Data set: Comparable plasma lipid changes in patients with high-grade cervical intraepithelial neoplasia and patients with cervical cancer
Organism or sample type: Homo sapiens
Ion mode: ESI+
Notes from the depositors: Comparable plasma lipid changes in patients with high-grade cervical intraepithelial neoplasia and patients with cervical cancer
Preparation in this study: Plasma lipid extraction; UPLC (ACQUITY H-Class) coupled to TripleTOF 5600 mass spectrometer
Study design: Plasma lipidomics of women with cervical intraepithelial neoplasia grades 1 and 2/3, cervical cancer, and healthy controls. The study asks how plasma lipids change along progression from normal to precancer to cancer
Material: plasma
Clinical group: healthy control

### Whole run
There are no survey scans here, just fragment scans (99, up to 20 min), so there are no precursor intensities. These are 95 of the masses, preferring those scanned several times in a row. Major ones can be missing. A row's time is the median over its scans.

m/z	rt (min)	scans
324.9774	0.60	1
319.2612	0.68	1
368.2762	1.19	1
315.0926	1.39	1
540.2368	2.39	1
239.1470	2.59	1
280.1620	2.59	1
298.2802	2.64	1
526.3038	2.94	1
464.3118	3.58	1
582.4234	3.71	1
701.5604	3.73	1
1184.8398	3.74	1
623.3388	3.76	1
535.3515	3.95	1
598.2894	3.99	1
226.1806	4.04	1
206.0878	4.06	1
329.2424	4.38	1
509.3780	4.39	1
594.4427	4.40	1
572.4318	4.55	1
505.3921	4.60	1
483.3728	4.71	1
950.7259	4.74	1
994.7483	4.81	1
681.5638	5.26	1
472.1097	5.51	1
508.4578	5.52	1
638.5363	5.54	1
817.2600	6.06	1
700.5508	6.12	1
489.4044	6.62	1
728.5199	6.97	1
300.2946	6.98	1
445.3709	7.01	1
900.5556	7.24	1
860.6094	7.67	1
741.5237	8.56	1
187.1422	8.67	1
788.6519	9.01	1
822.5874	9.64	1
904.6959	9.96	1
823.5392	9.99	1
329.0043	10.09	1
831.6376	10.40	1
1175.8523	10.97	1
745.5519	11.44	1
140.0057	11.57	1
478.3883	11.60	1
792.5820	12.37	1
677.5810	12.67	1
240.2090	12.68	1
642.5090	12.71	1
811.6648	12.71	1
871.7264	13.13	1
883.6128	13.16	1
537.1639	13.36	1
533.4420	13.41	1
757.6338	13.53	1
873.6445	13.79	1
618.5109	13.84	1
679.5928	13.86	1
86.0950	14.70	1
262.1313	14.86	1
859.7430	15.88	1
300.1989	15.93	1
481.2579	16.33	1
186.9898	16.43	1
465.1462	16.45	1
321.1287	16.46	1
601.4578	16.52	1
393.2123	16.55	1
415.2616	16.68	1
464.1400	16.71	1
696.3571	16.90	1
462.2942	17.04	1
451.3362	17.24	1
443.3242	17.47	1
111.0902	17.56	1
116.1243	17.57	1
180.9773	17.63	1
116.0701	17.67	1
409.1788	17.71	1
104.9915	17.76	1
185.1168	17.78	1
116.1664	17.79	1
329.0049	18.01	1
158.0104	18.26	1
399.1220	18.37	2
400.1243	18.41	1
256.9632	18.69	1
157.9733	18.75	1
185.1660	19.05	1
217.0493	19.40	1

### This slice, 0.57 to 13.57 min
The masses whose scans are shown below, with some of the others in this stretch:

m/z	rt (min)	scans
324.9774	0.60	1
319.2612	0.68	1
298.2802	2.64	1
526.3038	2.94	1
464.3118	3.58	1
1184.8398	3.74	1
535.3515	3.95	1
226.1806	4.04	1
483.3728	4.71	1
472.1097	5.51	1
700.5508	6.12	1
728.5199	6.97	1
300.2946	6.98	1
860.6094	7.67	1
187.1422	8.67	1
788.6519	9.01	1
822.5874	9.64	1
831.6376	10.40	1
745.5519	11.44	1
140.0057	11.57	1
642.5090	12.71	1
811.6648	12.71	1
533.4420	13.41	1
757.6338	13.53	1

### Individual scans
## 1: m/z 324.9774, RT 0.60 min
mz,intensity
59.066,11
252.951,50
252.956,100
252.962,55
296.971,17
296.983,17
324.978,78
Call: Reads as inorganic or metal-containing ion. Confidence 0.65.

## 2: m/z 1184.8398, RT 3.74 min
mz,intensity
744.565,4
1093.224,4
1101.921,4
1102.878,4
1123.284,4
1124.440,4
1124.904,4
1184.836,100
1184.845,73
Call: Tentative composition C62H110N11O11+.

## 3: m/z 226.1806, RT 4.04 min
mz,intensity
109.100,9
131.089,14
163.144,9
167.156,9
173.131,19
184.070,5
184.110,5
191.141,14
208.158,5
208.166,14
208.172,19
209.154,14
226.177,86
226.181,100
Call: Tentative composition C13H24NO2+.

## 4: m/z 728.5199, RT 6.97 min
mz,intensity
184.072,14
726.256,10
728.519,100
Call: Ion C40H75NO8P+, likely [M+H]+ of C40H74NO8P; structure open. This scan alone may not settle the call. Confidence 0.76.
Peak formulas, by exact mass: 184.072 C5H15NO4P+ | 728.519 C40H75NO8P+ precursor

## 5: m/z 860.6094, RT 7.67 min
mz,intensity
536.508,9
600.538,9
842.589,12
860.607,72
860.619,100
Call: Tentatively the lipid Hex2Cer 34:2;O2 (C46H85NO13, [M+H]+). This scan alone may not settle the call. Confidence 0.68.
Peak formulas, by exact mass: 536.508 C34H66NO3+ | 600.538 C39H70NO3+ | 860.607 C46H86NO13+ precursor | 860.619 C46H86NO13+ precursor

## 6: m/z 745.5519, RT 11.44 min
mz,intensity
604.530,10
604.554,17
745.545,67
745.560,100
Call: Tentative composition C40H78N2O8P+. This scan alone may not settle the call.

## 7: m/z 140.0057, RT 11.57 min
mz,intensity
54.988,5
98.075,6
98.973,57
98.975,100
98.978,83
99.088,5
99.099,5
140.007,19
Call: Reads as inorganic or metal-containing ion. Confidence 0.65.

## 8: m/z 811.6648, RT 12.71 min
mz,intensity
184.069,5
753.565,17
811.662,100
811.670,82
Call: Tentative composition C47H92N2O6P+. This scan alone may not settle the call.

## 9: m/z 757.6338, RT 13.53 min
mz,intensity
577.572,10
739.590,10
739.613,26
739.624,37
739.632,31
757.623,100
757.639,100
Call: Tentative composition C44H86NO8+. The selected precursor is its M+1 isotope peak. Confidence 0.78.

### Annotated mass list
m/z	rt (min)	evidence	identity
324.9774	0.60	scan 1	probably an inorganic or metal-containing ion
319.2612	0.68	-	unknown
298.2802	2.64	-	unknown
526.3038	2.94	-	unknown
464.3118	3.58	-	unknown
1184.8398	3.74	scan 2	tentatively C62H110N11O11+
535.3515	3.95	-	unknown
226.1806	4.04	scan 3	tentatively C13H24NO2+
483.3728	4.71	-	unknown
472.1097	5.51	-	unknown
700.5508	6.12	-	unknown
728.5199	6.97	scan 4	probably C40H74NO8P [M+H]+
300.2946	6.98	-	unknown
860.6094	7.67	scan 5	tentatively Hex2Cer 34:2;O2, C46H85NO13 [M+H]+
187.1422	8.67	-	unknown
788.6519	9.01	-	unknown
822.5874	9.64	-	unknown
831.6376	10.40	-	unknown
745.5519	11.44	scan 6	tentatively C40H78N2O8P+
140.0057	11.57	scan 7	probably an inorganic or metal-containing ion
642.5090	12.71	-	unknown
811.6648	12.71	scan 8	tentatively C47H92N2O6P+
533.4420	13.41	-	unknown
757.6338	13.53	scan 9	perhaps an isotope peak of C44H86NO8+